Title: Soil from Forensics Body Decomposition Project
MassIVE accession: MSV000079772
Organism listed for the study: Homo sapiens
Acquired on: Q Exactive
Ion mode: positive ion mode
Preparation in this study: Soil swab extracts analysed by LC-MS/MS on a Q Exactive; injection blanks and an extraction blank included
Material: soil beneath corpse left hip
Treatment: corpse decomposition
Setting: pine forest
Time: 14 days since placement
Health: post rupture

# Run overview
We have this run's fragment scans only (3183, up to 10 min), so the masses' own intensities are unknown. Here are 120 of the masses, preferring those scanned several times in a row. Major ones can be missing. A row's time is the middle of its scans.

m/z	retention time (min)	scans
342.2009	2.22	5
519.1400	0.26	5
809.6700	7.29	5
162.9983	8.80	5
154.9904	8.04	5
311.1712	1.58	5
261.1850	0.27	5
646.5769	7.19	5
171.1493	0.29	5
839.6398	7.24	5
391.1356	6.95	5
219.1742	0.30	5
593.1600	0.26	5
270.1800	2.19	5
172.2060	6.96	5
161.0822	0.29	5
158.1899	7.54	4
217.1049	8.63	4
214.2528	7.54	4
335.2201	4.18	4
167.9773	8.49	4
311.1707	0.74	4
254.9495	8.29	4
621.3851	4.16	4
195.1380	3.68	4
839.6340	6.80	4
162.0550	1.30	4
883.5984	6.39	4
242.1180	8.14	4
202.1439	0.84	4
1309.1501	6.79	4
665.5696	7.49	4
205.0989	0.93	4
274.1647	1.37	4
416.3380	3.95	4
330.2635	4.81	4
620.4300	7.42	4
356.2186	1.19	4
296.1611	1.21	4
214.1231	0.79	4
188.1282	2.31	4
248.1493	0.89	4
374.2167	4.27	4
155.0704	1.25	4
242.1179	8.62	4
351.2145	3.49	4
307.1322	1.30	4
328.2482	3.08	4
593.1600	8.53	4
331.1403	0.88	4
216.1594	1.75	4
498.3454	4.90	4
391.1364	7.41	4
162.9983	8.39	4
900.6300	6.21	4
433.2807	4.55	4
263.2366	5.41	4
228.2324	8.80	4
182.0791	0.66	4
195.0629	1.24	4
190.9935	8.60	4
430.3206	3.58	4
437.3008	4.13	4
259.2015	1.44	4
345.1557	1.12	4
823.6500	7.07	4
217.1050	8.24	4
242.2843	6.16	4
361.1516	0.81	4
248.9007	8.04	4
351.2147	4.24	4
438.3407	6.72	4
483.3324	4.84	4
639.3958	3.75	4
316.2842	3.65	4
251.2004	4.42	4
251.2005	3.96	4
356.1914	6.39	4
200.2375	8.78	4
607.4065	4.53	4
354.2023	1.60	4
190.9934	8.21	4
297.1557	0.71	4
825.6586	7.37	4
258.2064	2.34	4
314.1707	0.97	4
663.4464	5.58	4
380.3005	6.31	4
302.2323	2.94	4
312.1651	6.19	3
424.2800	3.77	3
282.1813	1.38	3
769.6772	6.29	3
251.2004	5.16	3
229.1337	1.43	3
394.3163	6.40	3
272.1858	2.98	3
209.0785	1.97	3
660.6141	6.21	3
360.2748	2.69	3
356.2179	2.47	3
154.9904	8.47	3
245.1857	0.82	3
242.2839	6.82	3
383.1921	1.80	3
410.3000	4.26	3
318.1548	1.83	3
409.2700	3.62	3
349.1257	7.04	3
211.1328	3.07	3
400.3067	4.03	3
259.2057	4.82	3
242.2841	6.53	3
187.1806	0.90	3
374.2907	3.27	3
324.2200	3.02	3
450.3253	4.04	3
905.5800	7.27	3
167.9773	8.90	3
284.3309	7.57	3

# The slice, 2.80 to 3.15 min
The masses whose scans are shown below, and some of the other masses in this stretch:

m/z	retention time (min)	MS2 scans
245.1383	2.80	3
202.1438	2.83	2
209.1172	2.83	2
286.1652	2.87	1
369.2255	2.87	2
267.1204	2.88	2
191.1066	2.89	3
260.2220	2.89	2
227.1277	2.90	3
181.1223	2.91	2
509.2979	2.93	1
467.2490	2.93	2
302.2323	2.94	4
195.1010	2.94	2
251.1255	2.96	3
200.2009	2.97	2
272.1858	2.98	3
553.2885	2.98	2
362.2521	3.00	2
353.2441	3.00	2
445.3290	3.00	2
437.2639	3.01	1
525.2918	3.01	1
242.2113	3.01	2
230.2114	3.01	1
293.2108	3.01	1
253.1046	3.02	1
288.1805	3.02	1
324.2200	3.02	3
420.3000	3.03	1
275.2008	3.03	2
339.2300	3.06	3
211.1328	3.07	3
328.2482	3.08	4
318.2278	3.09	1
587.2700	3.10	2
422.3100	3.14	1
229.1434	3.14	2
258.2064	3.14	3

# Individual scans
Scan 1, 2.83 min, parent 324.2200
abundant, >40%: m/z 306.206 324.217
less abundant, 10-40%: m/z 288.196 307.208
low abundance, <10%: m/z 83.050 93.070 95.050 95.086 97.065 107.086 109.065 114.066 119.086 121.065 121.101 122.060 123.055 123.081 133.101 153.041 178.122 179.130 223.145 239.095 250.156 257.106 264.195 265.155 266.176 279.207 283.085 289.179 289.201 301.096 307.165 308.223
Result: Small ions: 114.066 C4H8N3O+, 83.050 C5H7O+.

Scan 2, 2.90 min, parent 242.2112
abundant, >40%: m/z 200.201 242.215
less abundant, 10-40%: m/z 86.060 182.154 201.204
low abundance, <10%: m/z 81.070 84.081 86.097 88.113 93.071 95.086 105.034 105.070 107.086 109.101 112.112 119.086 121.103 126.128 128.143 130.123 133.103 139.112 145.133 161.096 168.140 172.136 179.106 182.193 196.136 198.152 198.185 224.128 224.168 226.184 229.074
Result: Ion C14H28NO2+, likely [M+H]+ of C14H27NO2; structure open.
Peak formulas, by exact mass:
- 86.060 C4H8NO+ loss of C10H20O
- 86.097 C5H12N+ loss of C9H16O2
- 95.086 C7H11+ loss of C7H17NO2
- 109.101 C8H13+ loss of C6H15NO2
- 130.123 C7H16NO+ loss of C7H12O
- 139.112 C9H15O+ loss of C5H13NO
- 182.154 C11H20NO+ loss of C3H8O
- 198.185 C12H24NO+ loss of C2H4O
- 200.201 C12H26NO+ loss of C2H2O

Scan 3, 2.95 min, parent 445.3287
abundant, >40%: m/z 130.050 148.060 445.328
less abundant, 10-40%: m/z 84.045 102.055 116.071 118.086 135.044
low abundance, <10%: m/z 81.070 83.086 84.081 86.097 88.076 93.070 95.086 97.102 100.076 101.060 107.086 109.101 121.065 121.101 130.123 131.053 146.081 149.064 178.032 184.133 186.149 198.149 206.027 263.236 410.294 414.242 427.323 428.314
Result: Small ions: 130.123 C7H16NO+, 130.050 C5H8NO3+, 118.086 C5H12NO2+, 116.071 C5H10NO2+, 109.101 C8H13+, 102.055 C4H8NO2+, 100.076 C5H10NO+, 95.086 C7H11+, 88.076 C4H10NO+, 86.097 C5H12N+, 84.045 C4H6NO+, 81.070 C6H9+. Often a marker: 84.045 (glutamate or glutamine fragment); isomers are possible.

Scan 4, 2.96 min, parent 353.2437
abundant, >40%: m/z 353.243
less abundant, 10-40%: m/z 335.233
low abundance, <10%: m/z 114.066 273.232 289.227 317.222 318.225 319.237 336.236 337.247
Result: Ion C19H33N2O4+, likely [M+H]+ of C19H32N2O4; structure open. Class: Fatty Acyls.
Peak formulas, by exact mass:
- 289.227 C18H29N2O+ loss of CH2O2 + H2O
- 317.222 C19H29N2O2+ loss of 2 H2O
- 335.233 C19H31N2O3+ loss of H2O
- 353.243 C19H33N2O4+ precursor

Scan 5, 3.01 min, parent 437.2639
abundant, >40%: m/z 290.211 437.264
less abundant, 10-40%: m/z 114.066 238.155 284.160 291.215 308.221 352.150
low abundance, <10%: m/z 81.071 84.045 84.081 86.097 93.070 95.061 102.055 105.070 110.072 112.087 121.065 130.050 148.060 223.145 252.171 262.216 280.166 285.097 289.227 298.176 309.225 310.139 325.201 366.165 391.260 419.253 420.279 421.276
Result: Mass differences fit C5H7NO3 to 308.221. Small ions: 130.050 C5H8NO3+, 114.066 C4H8N3O+, 110.072 C5H8N3+, 84.045 C4H6NO+.

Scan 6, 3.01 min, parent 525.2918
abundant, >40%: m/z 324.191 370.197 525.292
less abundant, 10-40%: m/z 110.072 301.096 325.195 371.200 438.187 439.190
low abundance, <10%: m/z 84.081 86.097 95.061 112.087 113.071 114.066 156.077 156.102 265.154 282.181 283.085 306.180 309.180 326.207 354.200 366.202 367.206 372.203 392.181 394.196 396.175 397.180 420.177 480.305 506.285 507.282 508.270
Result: Small ions: 114.066 C4H8N3O+, 110.072 C5H8N3+, 95.061 C5H7N2+.

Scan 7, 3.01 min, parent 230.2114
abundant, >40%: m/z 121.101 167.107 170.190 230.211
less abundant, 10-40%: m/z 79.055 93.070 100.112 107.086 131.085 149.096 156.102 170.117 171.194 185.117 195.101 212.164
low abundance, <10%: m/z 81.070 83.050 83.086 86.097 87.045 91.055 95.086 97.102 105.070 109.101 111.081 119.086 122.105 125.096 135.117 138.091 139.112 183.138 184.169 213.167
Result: Best ion formula, uncertain: C13H28NO2+.
Peak formulas, by exact mass:
- 79.055 C6H7+
- 81.070 C6H9+
- 83.050 C5H7O+
- 83.086 C6H11+ loss of C7H17NO2
- 86.097 C5H12N+ loss of C8H16O2
- 87.045 C4H7O2+ loss of C9H21N
- 91.055 C7H7+
- 93.070 C7H9+
- 95.086 C7H11+
- 97.102 C7H13+ loss of C6H15NO2
- 100.112 C6H14N+ loss of C7H14O2
- 105.070 C8H9+
- 107.086 C8H11+
- 109.101 C8H13+
- 111.081 C7H11O+
- 119.086 C9H11+
- 135.117 C10H15+
- 170.190 C11H24N+ loss of C2H4O2
- 184.169 C11H22NO+ loss of C2H6O
- 230.211 C13H28NO2+ precursor

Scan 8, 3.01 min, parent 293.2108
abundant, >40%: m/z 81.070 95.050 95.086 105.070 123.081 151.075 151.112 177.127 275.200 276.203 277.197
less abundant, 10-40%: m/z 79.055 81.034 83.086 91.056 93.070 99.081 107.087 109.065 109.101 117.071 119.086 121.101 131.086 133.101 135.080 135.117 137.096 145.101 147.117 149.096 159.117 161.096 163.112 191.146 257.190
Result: [M+H]+ of C18H28O3. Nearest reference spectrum 8-[3-oxo-2-[(E)-pent-2-enyl]cyclopenten-1-yl]octanoic acid, CCC=CCC1=C(CCCCCCCC(=O)O)CCC1=O; the fit is partial, so an isomer is as likely. Class: Lipids and lipid-like molecules > Fatty Acyls.
Peak formulas, by exact mass:
- 79.055 C6H7+
- 81.070 C6H9+
- 93.070 C7H9+
- 95.050 C6H7O+ loss of C12H22O2
- 95.086 C7H11+ loss of C11H18O3
- 105.070 C8H9+ loss of C10H20O3
- 109.065 C7H9O+ loss of C11H20O2
- 109.101 C8H13+ loss of C10H16O3
- 119.086 C9H11+ loss of C9H18O3
- 123.081 C8H11O+ loss of C10H18O2
- 131.086 C10H11+ loss of C8H18O3
- 135.080 C9H11O+ loss of C9H18O2
- 135.117 C10H15+ loss of C8H14O3
- 137.096 C9H13O+ loss of C9H16O2
- 145.101 C11H13+ loss of C7H16O3
- 147.117 C11H15+ loss of C7H14O3
- 149.096 C10H13O+ loss of C8H16O2
- 159.117 C12H15+ loss of C6H14O3
- 163.112 C11H15O+ loss of C7H14O2
- 177.127 C12H17O+ loss of C6H12O2
- 257.190 C18H25O+ loss of 2 H2O
- 275.200 C18H27O2+ loss of H2O

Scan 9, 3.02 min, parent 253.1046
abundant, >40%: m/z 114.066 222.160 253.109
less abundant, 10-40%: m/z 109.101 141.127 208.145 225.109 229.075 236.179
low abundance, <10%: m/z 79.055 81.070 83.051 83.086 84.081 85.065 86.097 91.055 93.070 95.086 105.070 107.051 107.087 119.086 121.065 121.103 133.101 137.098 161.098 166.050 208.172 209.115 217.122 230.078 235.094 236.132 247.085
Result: Mass differences fit H2O to 235.094, CO to 225.109, CO2 to 209.115. Small ions: 114.066 C4H8N3O+, 109.101 C8H13+, 95.086 C7H11+, 93.070 C7H9+, 91.055 C7H7+, 86.097 C5H12N+, 85.065 C5H9O+, 84.081 C5H10N+, 83.086 C6H11+, 81.070 C6H9+, 79.055 C6H7+.

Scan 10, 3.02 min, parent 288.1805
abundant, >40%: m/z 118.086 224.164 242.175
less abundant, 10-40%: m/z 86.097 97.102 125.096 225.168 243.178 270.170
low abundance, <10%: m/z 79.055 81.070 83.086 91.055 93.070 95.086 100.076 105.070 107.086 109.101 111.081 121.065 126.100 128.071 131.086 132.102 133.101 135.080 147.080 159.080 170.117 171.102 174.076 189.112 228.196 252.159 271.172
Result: Ion C14H26NO5+, likely [M+H]+ of C14H25NO5; structure open. Class: Carboxylic acids and derivatives.
Peak formulas, by exact mass:
- 81.070 C6H9+
- 83.086 C6H11+
- 86.097 C5H12N+
- 95.086 C7H11+ loss of C7H15NO5
- 97.102 C7H13+ loss of C7H13NO5
- 107.086 C8H11+ loss of C6H15NO5
- 118.086 C5H12NO2+ loss of C9H14O3
- 121.065 C8H9O+
- 128.071 C6H10NO2+ loss of C8H16O3
- 132.102 C6H14NO2+ loss of C8H12O3
- 174.076 C7H12NO4+ loss of C7H14O
- 189.112 C9H17O4+ loss of C5H9NO
- 224.164 C13H22NO2+ loss of CH2O2 + H2O
- 242.175 C13H24NO3+ loss of CH2O2
- 270.170 C14H24NO4+ loss of H2O

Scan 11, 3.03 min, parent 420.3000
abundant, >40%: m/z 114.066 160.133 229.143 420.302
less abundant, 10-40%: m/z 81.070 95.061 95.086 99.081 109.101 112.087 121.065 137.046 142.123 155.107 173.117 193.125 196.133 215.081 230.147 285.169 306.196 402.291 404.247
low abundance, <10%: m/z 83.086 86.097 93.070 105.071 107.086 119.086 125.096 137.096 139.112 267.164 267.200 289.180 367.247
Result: Mass differences fit H2O to 402.291. Small ions: 155.107 C9H15O2+, 142.123 C8H16NO+, 137.096 C9H13O+, 137.046 C5H5N4O+, 121.065 C8H9O+, 119.086 C9H11+, 114.066 C4H8N3O+, 112.087 C5H10N3+, 109.101 C8H13+, 107.086 C8H11+, 99.081 C6H11O+, 95.086 C7H11+, 95.061 C5H7N2+, 93.070 C7H9+, 86.097 C5H12N+, 83.086 C6H11+, 81.070 C6H9+.

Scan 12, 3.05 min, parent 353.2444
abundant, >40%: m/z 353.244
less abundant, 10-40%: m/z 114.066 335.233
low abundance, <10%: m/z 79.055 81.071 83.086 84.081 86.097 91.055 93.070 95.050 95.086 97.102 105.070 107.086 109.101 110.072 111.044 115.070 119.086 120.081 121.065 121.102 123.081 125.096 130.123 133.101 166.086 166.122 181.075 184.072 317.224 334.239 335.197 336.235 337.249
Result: Composition C19H33N2O4+; not identified further. This scan alone may not settle the call.

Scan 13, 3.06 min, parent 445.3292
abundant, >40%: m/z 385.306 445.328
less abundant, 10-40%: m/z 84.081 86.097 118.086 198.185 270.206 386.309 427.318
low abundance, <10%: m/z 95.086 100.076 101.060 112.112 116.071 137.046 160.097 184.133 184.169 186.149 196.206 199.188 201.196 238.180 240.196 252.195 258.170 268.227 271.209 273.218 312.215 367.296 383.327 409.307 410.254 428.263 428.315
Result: Small ions: 137.046 C5H5N4O+, 118.086 C5H12NO2+, 116.071 C5H10NO2+, 112.112 C7H14N+, 101.060 C5H9O2+, 100.076 C5H10NO+, 95.086 C7H11+, 86.097 C5H12N+, 84.081 C5H10N+. Often a marker: 86.097 (leucine or isoleucine immonium); isomers are possible.

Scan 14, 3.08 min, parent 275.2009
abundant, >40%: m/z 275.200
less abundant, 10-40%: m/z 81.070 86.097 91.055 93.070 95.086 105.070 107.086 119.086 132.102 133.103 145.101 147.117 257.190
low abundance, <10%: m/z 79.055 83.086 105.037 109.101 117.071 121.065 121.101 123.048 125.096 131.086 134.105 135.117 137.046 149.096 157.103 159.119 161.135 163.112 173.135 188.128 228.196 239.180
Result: Mass differences fit H2O to 257.190, 2 H2O to 239.180. Small ions: 163.112 C11H15O+, 147.117 C11H15+, 145.101 C11H13+, 135.117 C10H15+, 131.086 C10H11+, 121.065 C8H9O+, 119.086 C9H11+, 109.101 C8H13+, 107.086 C8H11+, 105.070 C8H9+, 95.086 C7H11+, 93.070 C7H9+, 91.055 C7H7+, 86.097 C5H12N+, 83.086 C6H11+, 81.070 C6H9+, 79.055 C6H7+. Often a marker: 91.055 (benzyl or tropylium), 86.097 (leucine or isoleucine immonium); isomers are possible.

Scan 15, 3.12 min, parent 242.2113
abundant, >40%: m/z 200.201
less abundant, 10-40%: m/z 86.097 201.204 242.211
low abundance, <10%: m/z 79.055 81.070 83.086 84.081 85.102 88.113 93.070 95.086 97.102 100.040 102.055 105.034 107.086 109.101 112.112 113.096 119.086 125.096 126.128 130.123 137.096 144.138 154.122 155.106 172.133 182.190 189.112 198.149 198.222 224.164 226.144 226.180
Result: Ion C14H28NO2+, likely [M+H]+ of C14H27NO2; structure open.
Peak formulas, by exact mass:
- 86.097 C5H12N+ loss of C9H16O2
- 95.086 C7H11+ loss of C7H17NO2
- 97.102 C7H13+ loss of C7H15NO2
- 130.123 C7H16NO+ loss of C7H12O
- 155.106 C9H15O2+ loss of C5H13N
- 200.201 C12H26NO+ loss of C2H2O
- 242.211 C14H28NO2+ precursor

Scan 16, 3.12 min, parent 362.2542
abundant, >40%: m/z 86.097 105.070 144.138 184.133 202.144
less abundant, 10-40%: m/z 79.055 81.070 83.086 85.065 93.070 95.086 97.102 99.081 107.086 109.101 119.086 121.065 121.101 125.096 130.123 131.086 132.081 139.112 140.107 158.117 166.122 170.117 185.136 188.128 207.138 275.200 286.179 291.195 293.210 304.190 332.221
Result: Best ion formula, uncertain: C18H36NO6+. This ion alone may not settle the call.
Peak formulas, by exact mass:
- 79.055 C6H7+
- 81.070 C6H9+
- 83.086 C6H11+
- 85.065 C5H9O+
- 86.097 C5H12N+
- 93.070 C7H9+
- 95.086 C7H11+
- 97.102 C7H13+
- 99.081 C6H11O+
- 105.070 C8H9+
- 107.086 C8H11+
- 109.101 C8H13+
- 119.086 C9H11+
- 121.065 C8H9O+
- 130.123 C7H16NO+
- 131.086 C10H11+
- 132.081 C9H10N+
- 139.112 C9H15O+
- 140.107 C8H14NO+
- 144.138 C8H18NO+
- 158.117 C8H16NO2+
- 166.122 C10H16NO+
- 170.117 C9H16NO2+ loss of C9H20O4
- 184.133 C10H18NO2+ loss of C8H18O4
- 188.128 C9H18NO3+ loss of C9H18O3
- 202.144 C10H20NO3+ loss of C8H16O3
- 291.195 C18H27O3+

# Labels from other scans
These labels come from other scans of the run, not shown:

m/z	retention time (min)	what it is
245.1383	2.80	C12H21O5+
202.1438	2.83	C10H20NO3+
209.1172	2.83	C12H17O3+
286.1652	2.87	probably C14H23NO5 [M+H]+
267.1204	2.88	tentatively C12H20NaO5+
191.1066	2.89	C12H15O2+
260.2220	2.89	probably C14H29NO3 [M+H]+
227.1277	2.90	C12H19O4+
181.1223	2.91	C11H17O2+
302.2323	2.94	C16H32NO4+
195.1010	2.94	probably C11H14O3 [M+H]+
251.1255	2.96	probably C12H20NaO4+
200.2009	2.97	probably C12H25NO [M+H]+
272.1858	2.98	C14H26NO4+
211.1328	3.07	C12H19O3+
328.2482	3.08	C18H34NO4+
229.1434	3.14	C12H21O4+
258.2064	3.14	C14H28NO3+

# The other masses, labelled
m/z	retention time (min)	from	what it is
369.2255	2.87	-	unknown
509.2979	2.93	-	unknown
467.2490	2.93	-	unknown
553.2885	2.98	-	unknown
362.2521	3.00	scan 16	tentatively C18H36NO6+
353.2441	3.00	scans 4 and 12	probably C19H32N2O4 [M+H]+
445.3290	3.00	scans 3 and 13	unknown
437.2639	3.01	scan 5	unknown
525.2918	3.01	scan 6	unknown
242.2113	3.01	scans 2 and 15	probably C14H27NO2 [M+H]+
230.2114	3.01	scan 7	tentatively C13H28NO2+
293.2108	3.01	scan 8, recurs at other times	tentatively 8-[3-oxo-2-[(E)-pent-2-enyl]cyclopenten-1-yl]octanoic acid or an isomer, C18H28O3 [M+H]+ (perhaps background, or a peak's tail)
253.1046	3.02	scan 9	unknown
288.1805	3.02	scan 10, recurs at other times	probably C14H25NO5 [M+H]+ (perhaps background, or a peak's tail)
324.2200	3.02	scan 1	unknown
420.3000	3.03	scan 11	unknown
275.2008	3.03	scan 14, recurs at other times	unknown (perhaps background, or a peak's tail)
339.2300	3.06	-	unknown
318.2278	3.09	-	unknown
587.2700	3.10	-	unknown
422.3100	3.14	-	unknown